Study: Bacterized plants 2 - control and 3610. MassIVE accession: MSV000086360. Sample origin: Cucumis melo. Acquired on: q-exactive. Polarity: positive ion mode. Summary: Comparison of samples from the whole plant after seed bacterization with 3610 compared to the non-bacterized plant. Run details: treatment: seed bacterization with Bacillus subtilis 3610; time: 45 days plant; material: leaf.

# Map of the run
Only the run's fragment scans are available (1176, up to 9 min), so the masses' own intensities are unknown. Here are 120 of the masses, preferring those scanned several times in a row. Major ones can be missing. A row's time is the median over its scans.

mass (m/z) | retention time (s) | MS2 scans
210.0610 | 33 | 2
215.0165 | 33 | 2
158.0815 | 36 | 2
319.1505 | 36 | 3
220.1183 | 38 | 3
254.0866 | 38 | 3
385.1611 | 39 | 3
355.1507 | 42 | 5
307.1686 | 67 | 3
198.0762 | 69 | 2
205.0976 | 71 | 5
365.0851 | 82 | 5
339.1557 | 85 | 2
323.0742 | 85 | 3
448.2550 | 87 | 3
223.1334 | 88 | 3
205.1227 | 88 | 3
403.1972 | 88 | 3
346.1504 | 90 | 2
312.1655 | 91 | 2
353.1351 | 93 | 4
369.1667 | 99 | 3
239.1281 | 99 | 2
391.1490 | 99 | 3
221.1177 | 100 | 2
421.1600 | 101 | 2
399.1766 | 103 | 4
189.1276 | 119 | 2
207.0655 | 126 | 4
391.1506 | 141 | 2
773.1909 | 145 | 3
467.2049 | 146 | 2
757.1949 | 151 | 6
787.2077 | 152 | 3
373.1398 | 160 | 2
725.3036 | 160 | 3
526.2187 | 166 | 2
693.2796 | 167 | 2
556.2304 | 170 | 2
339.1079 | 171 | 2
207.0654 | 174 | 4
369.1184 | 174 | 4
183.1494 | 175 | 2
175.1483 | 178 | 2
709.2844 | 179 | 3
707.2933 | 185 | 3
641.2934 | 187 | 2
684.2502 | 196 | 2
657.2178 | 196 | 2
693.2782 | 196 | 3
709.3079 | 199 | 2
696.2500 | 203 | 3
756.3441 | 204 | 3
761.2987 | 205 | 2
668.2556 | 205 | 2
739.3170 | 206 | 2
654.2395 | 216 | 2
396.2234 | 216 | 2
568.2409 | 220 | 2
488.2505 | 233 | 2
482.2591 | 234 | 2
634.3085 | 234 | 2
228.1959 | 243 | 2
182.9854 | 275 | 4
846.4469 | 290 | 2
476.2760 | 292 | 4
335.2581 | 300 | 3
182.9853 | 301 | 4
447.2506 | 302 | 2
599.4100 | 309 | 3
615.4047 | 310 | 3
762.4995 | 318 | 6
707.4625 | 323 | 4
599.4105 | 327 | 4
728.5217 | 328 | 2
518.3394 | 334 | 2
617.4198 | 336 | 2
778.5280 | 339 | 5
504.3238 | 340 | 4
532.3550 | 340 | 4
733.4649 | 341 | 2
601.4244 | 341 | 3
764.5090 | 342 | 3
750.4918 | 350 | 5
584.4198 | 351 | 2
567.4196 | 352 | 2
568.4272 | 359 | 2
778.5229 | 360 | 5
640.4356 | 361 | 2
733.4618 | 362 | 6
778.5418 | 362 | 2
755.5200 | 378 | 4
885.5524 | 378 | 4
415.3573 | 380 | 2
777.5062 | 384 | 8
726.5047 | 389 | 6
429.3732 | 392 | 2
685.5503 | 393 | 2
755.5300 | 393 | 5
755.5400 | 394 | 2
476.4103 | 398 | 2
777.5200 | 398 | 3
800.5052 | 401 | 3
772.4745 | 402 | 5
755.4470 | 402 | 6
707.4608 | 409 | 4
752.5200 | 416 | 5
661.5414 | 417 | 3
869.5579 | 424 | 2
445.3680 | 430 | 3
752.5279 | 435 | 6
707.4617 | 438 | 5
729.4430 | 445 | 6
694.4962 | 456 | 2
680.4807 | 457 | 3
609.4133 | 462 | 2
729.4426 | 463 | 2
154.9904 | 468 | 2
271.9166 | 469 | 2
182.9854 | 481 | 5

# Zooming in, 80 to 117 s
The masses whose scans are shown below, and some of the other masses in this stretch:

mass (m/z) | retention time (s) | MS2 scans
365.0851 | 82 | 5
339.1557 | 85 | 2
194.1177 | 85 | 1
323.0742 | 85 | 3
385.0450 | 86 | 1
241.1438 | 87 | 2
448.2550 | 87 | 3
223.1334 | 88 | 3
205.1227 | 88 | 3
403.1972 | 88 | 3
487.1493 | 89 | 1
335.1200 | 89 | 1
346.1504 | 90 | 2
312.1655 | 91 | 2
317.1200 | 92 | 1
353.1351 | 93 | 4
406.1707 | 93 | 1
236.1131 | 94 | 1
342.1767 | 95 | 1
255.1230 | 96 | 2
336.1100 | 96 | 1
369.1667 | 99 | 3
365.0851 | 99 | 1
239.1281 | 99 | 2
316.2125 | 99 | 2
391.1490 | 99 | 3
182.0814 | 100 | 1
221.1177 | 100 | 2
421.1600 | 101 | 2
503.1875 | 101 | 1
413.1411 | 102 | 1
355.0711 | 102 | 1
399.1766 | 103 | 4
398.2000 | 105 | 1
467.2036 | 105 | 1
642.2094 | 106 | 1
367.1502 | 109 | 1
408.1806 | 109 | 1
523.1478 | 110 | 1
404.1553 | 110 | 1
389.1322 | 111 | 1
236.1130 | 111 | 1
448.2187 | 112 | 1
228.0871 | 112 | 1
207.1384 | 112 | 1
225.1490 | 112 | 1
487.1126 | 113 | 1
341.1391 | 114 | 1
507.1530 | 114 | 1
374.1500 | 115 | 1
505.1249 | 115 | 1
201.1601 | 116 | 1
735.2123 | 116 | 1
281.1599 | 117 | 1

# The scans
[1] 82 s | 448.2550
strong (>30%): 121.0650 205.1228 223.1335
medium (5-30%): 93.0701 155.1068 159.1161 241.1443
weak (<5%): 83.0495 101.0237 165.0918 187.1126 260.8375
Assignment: Tentative composition C21H38NO9+. Estimated probability 0.60.
Annotated peaks:
  83.0495 C5H7O+
  93.0701 C7H9+
  121.0650 C8H9O+
  155.1068 C9H15O2+
  159.1161 C12H15+
  187.1126 C13H15O+
  205.1228 C13H17O2+
  223.1335 C13H19O3+
  241.1443 C13H21O4+

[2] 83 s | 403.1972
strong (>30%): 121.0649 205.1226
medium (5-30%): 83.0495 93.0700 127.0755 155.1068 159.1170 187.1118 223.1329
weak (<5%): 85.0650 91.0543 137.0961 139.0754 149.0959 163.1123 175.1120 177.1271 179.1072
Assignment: C19H31O9+; most likely C19H30O9 as [M+H]+. No structure assigned. Estimated probability 0.84.
Annotated peaks:
  83.0495 C5H7O+
  93.0700 C7H9+
  121.0649 C8H9O+
  127.0755 C7H11O2+
  149.0959 C10H13O+
  155.1068 C9H15O2+
  159.1170 C12H15+
  187.1118 C13H15O+
  205.1226 C13H17O2+
  223.1329 C13H19O3+

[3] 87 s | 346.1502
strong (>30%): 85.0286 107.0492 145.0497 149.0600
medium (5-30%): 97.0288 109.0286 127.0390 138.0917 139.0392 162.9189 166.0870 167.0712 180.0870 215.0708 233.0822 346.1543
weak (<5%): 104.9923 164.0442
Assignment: Ion formula C15H24NO8+; adduct and structure open. Estimated probability 1.00. Class: Organooxygen compounds.
Annotated peaks:
  85.0286 C4H5O2+
  97.0288 C5H5O2+
  107.0492 C7H7O+
  109.0286 C6H5O2+
  127.0390 C6H7O3+
  139.0392 C7H7O3+
  145.0497 C6H9O4+
  149.0600 C9H9O2+
  166.0870 C9H12NO2+
  167.0712 C9H11O3+
  180.0870 C6H14NO5+
  215.0708 C13H11O3+

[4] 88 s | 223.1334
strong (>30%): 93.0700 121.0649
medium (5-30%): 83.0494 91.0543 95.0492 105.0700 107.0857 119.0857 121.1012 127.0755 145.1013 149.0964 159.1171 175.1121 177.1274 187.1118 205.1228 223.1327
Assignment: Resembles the [M+H-H2O]+ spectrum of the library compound (CC(=O)CCCCC(=O)CCCCC(=O)O, m/z 211.1329); the precursor differs by +C. 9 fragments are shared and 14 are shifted. That gives C13H19O3+. The scaffold is a hypothesis.
Annotated peaks:
  83.0494 C5H7O+
  91.0543 C7H7+
  93.0700 C7H9+
  95.0492 C6H7O+
  105.0700 C8H9+
  107.0857 C8H11+
  119.0857 C9H11+
  121.0649 C8H9O+
  121.1012 C9H13+
  127.0755 C7H11O2+ loss of C6H8O
  145.1013 C11H13+ loss of C2H6O3
  159.1171 C12H15+ loss of CH2O2 + H2O
  175.1121 C12H15O+ loss of CH4O2
  177.1274 C12H17O+ loss of CH2O2
  187.1118 C13H15O+ loss of 2 H2O
  205.1228 C13H17O2+ loss of H2O
  223.1327 precursor

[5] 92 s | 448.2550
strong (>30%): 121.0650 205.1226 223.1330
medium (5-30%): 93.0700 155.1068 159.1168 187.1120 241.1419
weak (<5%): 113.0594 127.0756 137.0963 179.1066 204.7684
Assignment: Tentative composition C21H38NO9+. Estimated probability 0.60.
Annotated peaks:
  93.0700 C7H9+
  121.0650 C8H9O+
  155.1068 C9H15O2+
  159.1168 C12H15+
  179.1066 C11H15O2+
  187.1120 C13H15O+
  205.1226 C13H17O2+
  223.1330 C13H19O3+

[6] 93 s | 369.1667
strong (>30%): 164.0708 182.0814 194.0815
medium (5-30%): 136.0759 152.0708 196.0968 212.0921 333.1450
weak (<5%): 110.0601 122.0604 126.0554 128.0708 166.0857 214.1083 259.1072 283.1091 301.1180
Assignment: Formula candidates: C17H25N2O7+, score 0.40. Neutral losses: 2 H2O to 333.1450. Fragments with one fitting formula: 152.0708 C8H10NO2+, 136.0759 C8H10NO+.

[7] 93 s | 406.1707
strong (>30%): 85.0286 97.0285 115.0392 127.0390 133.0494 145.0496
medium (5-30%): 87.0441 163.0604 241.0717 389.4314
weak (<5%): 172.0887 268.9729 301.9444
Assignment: C17H28NO10+; most likely C17H24O10 as [M+NH4]+. No structure assigned. Estimated probability 0.98.
Annotated peaks:
  85.0286 C4H5O2+
  87.0441 C4H7O2+
  97.0285 C5H5O2+
  115.0392 C5H7O3+
  127.0390 C6H7O3+
  133.0494 C5H9O4+
  145.0496 C6H9O4+
  163.0604 C6H11O5+
  241.0717 C11H13O6+
Structure candidates for C17H24O10 [M+NH4]+, most likely first:
  OC1COC(OCC2OC(Oc3ccccc3)C(O)C(O)C2O)C(O)C1O, p=43%
  OCC1OC(OCC2OC(Oc3ccccc3)C(O)C(O)C2O)C(O)C1O, p=22%
  OCC1(O)COC(OCC2OC(Oc3ccccc3)C(O)C(O)C2O)C1O, p=4%
  not listed, p=31%

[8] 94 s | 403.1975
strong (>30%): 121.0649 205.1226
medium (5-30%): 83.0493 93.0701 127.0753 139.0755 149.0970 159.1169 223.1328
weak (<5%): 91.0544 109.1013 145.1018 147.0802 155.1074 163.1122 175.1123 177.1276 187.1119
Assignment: C19H31O9+; most likely C19H30O9 as [M+H]+. No structure assigned. Estimated probability 0.84.
Annotated peaks:
  83.0493 C5H7O+
  93.0701 C7H9+
  121.0649 C8H9O+
  127.0753 C7H11O2+
  139.0755 C8H11O2+
  149.0970 C10H13O+
  155.1074 C9H15O2+
  159.1169 C12H15+
  163.1122 C11H15O+
  187.1119 C13H15O+
  205.1226 C13H17O2+
  223.1328 C13H19O3+

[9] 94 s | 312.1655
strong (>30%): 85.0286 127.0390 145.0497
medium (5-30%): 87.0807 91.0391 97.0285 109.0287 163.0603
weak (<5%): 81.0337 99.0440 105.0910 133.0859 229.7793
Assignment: C12H26NO8+; most likely C12H22O8 as [M+NH4]+. No structure assigned. Estimated probability 1.00.
Annotated peaks:
  85.0286 C4H5O2+
  87.0807 C5H11O+
  91.0391 C3H7O3+
  97.0285 C5H5O2+
  99.0440 C5H7O2+
  109.0287 C6H5O2+
  127.0390 C6H7O3+
  133.0859 C6H13O3+
  145.0497 C6H9O4+
  163.0603 C6H11O5+

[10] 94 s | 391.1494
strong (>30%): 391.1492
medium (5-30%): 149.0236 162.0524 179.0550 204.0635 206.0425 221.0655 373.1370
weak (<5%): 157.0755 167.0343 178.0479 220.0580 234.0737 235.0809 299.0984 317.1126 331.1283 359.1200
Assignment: Formula candidates: C19H23N2O7+, score 0.47. Neutral losses: C2H4O2 to 331.1283.

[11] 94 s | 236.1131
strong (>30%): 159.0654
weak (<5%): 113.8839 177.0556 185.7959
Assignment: Tentatively triacetin, CC(=O)OCC(COC(C)=O)OC(C)=O or a related isomer (C9H14O6, [M+NH4]+). Estimated probability 0.52.
Annotated peaks:
  159.0654 C7H11O4+ loss of C2H7NO2
Structure candidates for C9H14O6 [M+NH4]+, most likely first:
  triacetin, CC(=O)OCC(COC(C)=O)OC(C)=O, p=41%
  not listed, p=59%

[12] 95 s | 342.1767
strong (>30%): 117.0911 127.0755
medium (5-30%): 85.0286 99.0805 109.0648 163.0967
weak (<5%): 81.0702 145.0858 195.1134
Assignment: C13H28NO9+; most likely C13H24O9 as [M+NH4]+. No structure assigned. Estimated probability 0.99. Class: Fatty Acyls.
Annotated peaks:
  85.0286 C4H5O2+
  99.0805 C6H11O+
  109.0648 C7H9O+
  117.0911 C6H13O2+
  127.0755 C7H11O2+
  163.0967 C7H15O4+

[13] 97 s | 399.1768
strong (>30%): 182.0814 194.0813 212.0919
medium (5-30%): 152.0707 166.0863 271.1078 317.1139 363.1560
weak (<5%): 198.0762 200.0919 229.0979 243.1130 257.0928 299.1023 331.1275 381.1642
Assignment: Tentative composition C18H27N2O8+. Estimated probability 0.84.
Annotated peaks:
  152.0707 C8H10NO2+
  166.0863 C9H12NO2+
  182.0814 C9H12NO3+
  194.0813 C10H12NO3+
  212.0919 C10H14NO4+
  271.1078 C15H15N2O3+
  299.1023 C16H15N2O4+
  317.1139 C16H17N2O5+
  363.1560 C18H23N2O6+ loss of 2 H2O

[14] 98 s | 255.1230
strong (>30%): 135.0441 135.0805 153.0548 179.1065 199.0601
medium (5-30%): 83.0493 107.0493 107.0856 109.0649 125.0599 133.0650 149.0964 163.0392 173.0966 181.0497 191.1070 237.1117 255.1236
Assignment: C13H19O5+; most likely C13H18O5 as [M+H]+. No structure assigned. Estimated probability 0.94.
Annotated peaks:
  83.0493 C5H7O+
  107.0493 C7H7O+
  107.0856 C8H11+
  109.0649 C7H9O+
  125.0599 C7H9O2+
  133.0650 C9H9O+
  135.0441 C8H7O2+
  135.0805 C9H11O+
  149.0964 C10H13O+
  153.0548 C8H9O3+
  173.0966 C12H13O+
  179.1065 C11H15O2+ loss of C2H4O3
  181.0497 C9H9O4+ loss of C4H10O
  191.1070 C12H15O2+ loss of CH2O2 + H2O
  199.0601 C9H11O5+ loss of C4H8
  237.1117 C13H17O4+ loss of H2O
  255.1236 precursor

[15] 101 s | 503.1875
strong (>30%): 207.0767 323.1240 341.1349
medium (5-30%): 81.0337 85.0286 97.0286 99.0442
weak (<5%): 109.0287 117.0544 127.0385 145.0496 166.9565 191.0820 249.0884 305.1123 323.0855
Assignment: C21H31N2O12+; most likely C21H30N2O12 as [M+H]+. No structure assigned. Estimated probability 0.94.
Annotated peaks:
  81.0337 C5H5O+
  85.0286 C4H5O2+
  97.0286 C5H5O2+
  99.0442 C5H7O2+
  207.0767 C10H11N2O3+
  323.1240 C15H19N2O6+
  341.1349 C15H21N2O7+

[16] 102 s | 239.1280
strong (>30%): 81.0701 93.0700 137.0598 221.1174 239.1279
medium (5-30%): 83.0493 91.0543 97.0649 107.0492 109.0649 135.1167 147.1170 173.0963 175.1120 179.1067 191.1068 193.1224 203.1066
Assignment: C13H19O4+; most likely C13H18O4 as [M+H]+. No structure assigned. Estimated probability 0.76.
Annotated peaks:
  81.0701 C6H9+
  83.0493 C5H7O+
  91.0543 C7H7+
  93.0700 C7H9+
  97.0649 C6H9O+
  107.0492 C7H7O+
  109.0649 C7H9O+
  135.1167 C10H15+
  137.0598 C8H9O2+
  147.1170 C11H15+ loss of C2H4O4
  173.0963 C12H13O+
  175.1120 C12H15O+ loss of CH2O2 + H2O
  179.1067 C11H15O2+ loss of C2H4O2
  191.1068 C12H15O2+ loss of CH4O2
  193.1224 C12H17O2+ loss of CH2O2
  203.1066 C13H15O2+ loss of 2 H2O
  221.1174 C13H17O3+ loss of H2O
  239.1279 precursor

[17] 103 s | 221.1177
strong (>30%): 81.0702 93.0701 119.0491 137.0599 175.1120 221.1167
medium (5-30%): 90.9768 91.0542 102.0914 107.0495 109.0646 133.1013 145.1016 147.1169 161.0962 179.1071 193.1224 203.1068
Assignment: Appears at about the same time as scan 16, and together they fit one molecule, C13H18O4, as [M+H]+ there and [M+H-H2O]+ here. The ion is then C13H17O3+.
Annotated peaks:
  81.0702 C6H9+
  91.0542 C7H7+
  93.0701 C7H9+
  107.0495 C7H7O+
  109.0646 C7H9O+
  119.0491 C8H7O+
  133.1013 C10H13+ loss of C3H4O3
  137.0599 C8H9O2+ loss of C5H8O
  145.1016 C11H13+ loss of C2H4O3
  147.1169 C11H15+ loss of C2H2O3
  161.0962 C11H13O+ loss of C2H4O2
  175.1120 C12H15O+ loss of CH2O2
  179.1071 C11H15O2+ loss of C2H2O
  193.1224 C12H17O2+ loss of CO
  203.1068 C13H15O2+ loss of H2O
  221.1167 precursor

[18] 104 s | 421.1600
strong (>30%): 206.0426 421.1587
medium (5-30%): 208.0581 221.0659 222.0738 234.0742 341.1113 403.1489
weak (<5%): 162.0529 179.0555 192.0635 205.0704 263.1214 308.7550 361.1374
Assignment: Tentative composition C18H26N2NaO8+. Estimated probability 0.60.
Annotated peaks:
  162.0529 C7H9NNaO2+
  179.0555 C6H11O6+
  192.0635 C8H11NNaO3+
  205.0704 C8H13O6+
  206.0426 C8H9NNaO4+
  208.0581 C8H11NNaO4+
  221.0659 C8H13O7+
  222.0738 C9H13NNaO4+
  234.0742 C10H13NNaO4+
  361.1374 C16H22N2NaO6+ loss of C2H4O2
  403.1489 C18H24N2NaO7+ loss of H2O
  421.1587 precursor

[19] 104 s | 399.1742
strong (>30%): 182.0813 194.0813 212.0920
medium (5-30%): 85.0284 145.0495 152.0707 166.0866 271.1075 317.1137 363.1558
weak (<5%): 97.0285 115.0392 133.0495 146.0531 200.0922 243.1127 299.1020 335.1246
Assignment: Tentative composition C18H27N2O8+. Estimated probability 0.84.
Annotated peaks:
  85.0284 C4H5O2+
  97.0285 C5H5O2+
  133.0495 C5H9O4+
  145.0495 C6H9O4+
  152.0707 C8H10NO2+
  166.0866 C9H12NO2+
  182.0813 C9H12NO3+
  194.0813 C10H12NO3+
  200.0922 C9H14NO4+
  212.0920 C10H14NO4+
  271.1075 C15H15N2O3+
  299.1020 C16H15N2O4+
  317.1137 C16H17N2O5+
  363.1558 C18H23N2O6+ loss of 2 H2O

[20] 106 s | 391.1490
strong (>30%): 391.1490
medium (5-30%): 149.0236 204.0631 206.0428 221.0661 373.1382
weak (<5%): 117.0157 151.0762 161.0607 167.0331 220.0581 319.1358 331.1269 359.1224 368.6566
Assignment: Formula candidates: C15H29NaO8P+, score 0.72. If right, neutral C15H29O8P, [M+Na]+. If C15H29NaO8P+: peaks explained: 373.1382 C15H27NaO7P+, 359.1224 C14H25NaO7P+, 331.1269 C13H25NaO6P+, 167.0331 C8H7O4+, 161.0607 C10H9O2+, 151.0762 C9H11O2+, 149.0236 C8H5O3+, 117.0157 C2H6NaO4+. Neutral losses: H2O to 373.1382, CH4O to 359.1224, C2H4O2 to 331.1269.

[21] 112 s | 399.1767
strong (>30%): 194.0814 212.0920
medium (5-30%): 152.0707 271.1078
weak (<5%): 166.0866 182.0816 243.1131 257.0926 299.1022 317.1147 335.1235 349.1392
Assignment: C18H27N2O8+; most likely C18H26N2O8 as [M+H]+. No structure assigned. Estimated probability 0.74.
Annotated peaks:
  152.0707 C8H10NO2+
  194.0814 C10H12NO3+
  212.0920 C10H14NO4+
  271.1078 C15H15N2O3+

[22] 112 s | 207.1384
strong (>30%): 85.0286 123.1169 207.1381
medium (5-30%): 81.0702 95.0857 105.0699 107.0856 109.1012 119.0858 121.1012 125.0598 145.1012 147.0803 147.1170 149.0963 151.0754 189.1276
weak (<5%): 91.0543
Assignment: Ion formula C13H19O2+; adduct and structure open. Possibly formed in the source. Estimated probability 0.99.
Annotated peaks:
  81.0702 C6H9+
  85.0286 C4H5O2+
  91.0543 C7H7+
  95.0857 C7H11+
  105.0699 C8H9+
  107.0856 C8H11+
  109.1012 C8H13+ loss of C5H6O2
  119.0858 C9H11+ loss of C4H8O2
  121.1012 C9H13+ loss of C4H6O2
  123.1169 C9H15+ loss of C4H4O2
  125.0598 C7H9O2+ loss of C6H10
  145.1012 C11H13+ loss of C2H6O2
  147.0803 C10H11O+ loss of C3H8O
  147.1170 C11H15+ loss of C2H4O2
  149.0963 C10H13O+ loss of C3H6O
  151.0754 C9H11O2+ loss of C4H8
  189.1276 C13H17O+ loss of H2O
  207.1381 precursor

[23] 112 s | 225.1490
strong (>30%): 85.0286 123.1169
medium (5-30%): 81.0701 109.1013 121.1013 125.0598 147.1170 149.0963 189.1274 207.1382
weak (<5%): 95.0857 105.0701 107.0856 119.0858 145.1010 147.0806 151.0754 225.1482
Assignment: Ion formula C13H21O3+; adduct and structure open. Estimated probability 1.00.
Annotated peaks:
  81.0701 C6H9+
  85.0286 C4H5O2+
  95.0857 C7H11+
  109.1013 C8H13+
  119.0858 C9H11+
  121.1013 C9H13+
  123.1169 C9H15+
  125.0598 C7H9O2+
  147.1170 C11H15+ loss of C2H6O3
  149.0963 C10H13O+ loss of C3H8O2
  189.1274 C13H17O+ loss of 2 H2O
  207.1382 C13H19O2+ loss of H2O
  225.1482 precursor

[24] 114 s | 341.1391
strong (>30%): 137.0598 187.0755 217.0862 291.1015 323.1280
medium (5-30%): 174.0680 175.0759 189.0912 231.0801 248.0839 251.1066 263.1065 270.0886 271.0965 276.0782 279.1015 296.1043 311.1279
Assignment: Ion formula C20H21O5+; adduct and structure open. Estimated probability 1.00.
Annotated peaks:
  137.0598 C8H9O2+
  174.0680 C11H10O2+•
  175.0759 C11H11O2+
  187.0755 C12H11O2+
  189.0912 C12H13O2+
  217.0862 C13H13O3+
  231.0801 C17H11O+
  248.0839 C17H12O2+•
  251.1066 C17H15O2+ loss of C3H6O3
  263.1065 C18H15O2+ loss of C2H6O3
  270.0886 C16H14O4+•
  271.0965 C16H15O4+ loss of C4H6O
  276.0782 C18H12O3+•
  279.1015 C18H15O3+ loss of C2H6O2
  291.1015 C19H15O3+
  296.1043 C18H16O4+•
  311.1279 C19H19O4+ loss of CH2O
  323.1280 C20H19O4+ loss of H2O

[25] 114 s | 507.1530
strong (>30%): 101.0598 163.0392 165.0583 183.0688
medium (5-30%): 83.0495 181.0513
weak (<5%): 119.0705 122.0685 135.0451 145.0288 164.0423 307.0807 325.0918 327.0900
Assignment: Fragments with one fitting formula: 101.0598 C5H9O2+, 83.0495 C5H7O+.

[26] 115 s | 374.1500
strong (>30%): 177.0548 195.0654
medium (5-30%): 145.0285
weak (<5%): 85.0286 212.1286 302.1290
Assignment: No confident match or formula.

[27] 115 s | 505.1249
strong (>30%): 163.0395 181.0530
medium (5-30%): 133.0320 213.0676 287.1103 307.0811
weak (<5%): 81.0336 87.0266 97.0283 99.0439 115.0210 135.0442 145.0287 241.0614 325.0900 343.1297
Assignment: Formula candidates: C18H25N4O11S+, score 0.11.

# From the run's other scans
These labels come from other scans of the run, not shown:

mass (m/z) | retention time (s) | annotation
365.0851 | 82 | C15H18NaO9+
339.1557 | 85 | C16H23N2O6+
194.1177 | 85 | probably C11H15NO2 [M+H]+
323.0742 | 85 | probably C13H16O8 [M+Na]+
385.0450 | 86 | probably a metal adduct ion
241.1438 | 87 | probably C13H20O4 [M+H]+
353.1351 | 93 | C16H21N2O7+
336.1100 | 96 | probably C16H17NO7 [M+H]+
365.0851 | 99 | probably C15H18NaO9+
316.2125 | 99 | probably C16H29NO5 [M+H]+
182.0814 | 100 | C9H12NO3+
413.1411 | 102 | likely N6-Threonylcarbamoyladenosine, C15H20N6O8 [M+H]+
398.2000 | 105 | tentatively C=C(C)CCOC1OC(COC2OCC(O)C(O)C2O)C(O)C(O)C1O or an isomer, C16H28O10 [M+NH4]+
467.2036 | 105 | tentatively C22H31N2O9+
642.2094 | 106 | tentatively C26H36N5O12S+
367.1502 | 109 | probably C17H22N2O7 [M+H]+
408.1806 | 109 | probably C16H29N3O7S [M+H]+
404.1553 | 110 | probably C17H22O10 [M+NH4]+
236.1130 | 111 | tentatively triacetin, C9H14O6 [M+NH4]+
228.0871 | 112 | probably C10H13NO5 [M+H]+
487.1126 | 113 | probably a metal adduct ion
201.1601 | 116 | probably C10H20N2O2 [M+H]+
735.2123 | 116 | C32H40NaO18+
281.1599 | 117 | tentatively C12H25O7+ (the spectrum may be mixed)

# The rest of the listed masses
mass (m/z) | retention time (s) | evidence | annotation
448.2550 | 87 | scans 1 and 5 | tentatively C21H38NO9+
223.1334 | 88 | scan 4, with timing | probably [M+H-H2O]+ of the molecule that gives 241.1438 (C13H20O4)
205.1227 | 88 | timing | probably [M+H-2H2O]+ of the molecule that gives 241.1438 (C13H20O4)
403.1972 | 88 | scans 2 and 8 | probably C19H30O9 [M+H]+
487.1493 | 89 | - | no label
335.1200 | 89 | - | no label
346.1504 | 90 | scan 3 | C15H24NO8+
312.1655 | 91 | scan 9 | probably C12H22O8 [M+NH4]+
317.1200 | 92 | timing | probably [M+Na]+ of the molecule that gives 312.1655 (C12H22O8)
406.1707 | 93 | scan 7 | probably C17H24O10 [M+NH4]+
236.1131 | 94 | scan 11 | tentatively triacetin or an isomer, C9H14O6 [M+NH4]+
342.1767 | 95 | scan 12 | probably C13H24O9 [M+NH4]+
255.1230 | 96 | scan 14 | probably C13H18O5 [M+H]+
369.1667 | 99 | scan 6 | no label
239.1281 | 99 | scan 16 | probably C13H18O4 [M+H]+
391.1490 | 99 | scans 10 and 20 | no label
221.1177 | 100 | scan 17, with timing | probably [M+H-H2O]+ of the molecule that gives 239.1281 (C13H18O4)
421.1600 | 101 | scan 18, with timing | probably [M+Na]+ of the molecule that gives 399.1766 (C18H26N2O8)
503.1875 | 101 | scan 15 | probably C21H30N2O12 [M+H]+
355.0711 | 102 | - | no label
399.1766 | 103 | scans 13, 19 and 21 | probably C18H26N2O8 [M+H]+
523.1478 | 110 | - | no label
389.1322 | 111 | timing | probably [M+Na]+ of the molecule that gives 367.1502 (C17H22N2O7)
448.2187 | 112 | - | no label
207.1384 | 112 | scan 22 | C13H19O2+
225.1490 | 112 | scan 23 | C13H21O3+
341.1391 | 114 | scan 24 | C20H21O5+
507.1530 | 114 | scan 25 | no label
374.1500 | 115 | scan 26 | no label
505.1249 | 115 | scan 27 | no label

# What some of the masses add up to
- At 87 s, 3 masses probably come from one molecule, C13H20O4: 241.1438 [M+H]+, 223.1334 [M+H-H2O]+ and 205.1227 [M+H-2H2O]+.
- At 91 s, 2 masses probably come from one molecule, C12H22O8: 312.1655 [M+NH4]+ and 317.1200 [M+Na]+.
- At 99 s, 2 masses probably come from one molecule, C13H18O4: 239.1281 [M+H]+ and 221.1177 [M+H-H2O]+.
- At 103 s, 2 masses probably come from one molecule, C18H26N2O8: 399.1766 [M+H]+ and 421.1600 [M+Na]+.
- At 109 s, 2 masses probably come from one molecule, C17H22N2O7: 367.1502 [M+H]+ and 389.1322 [M+Na]+.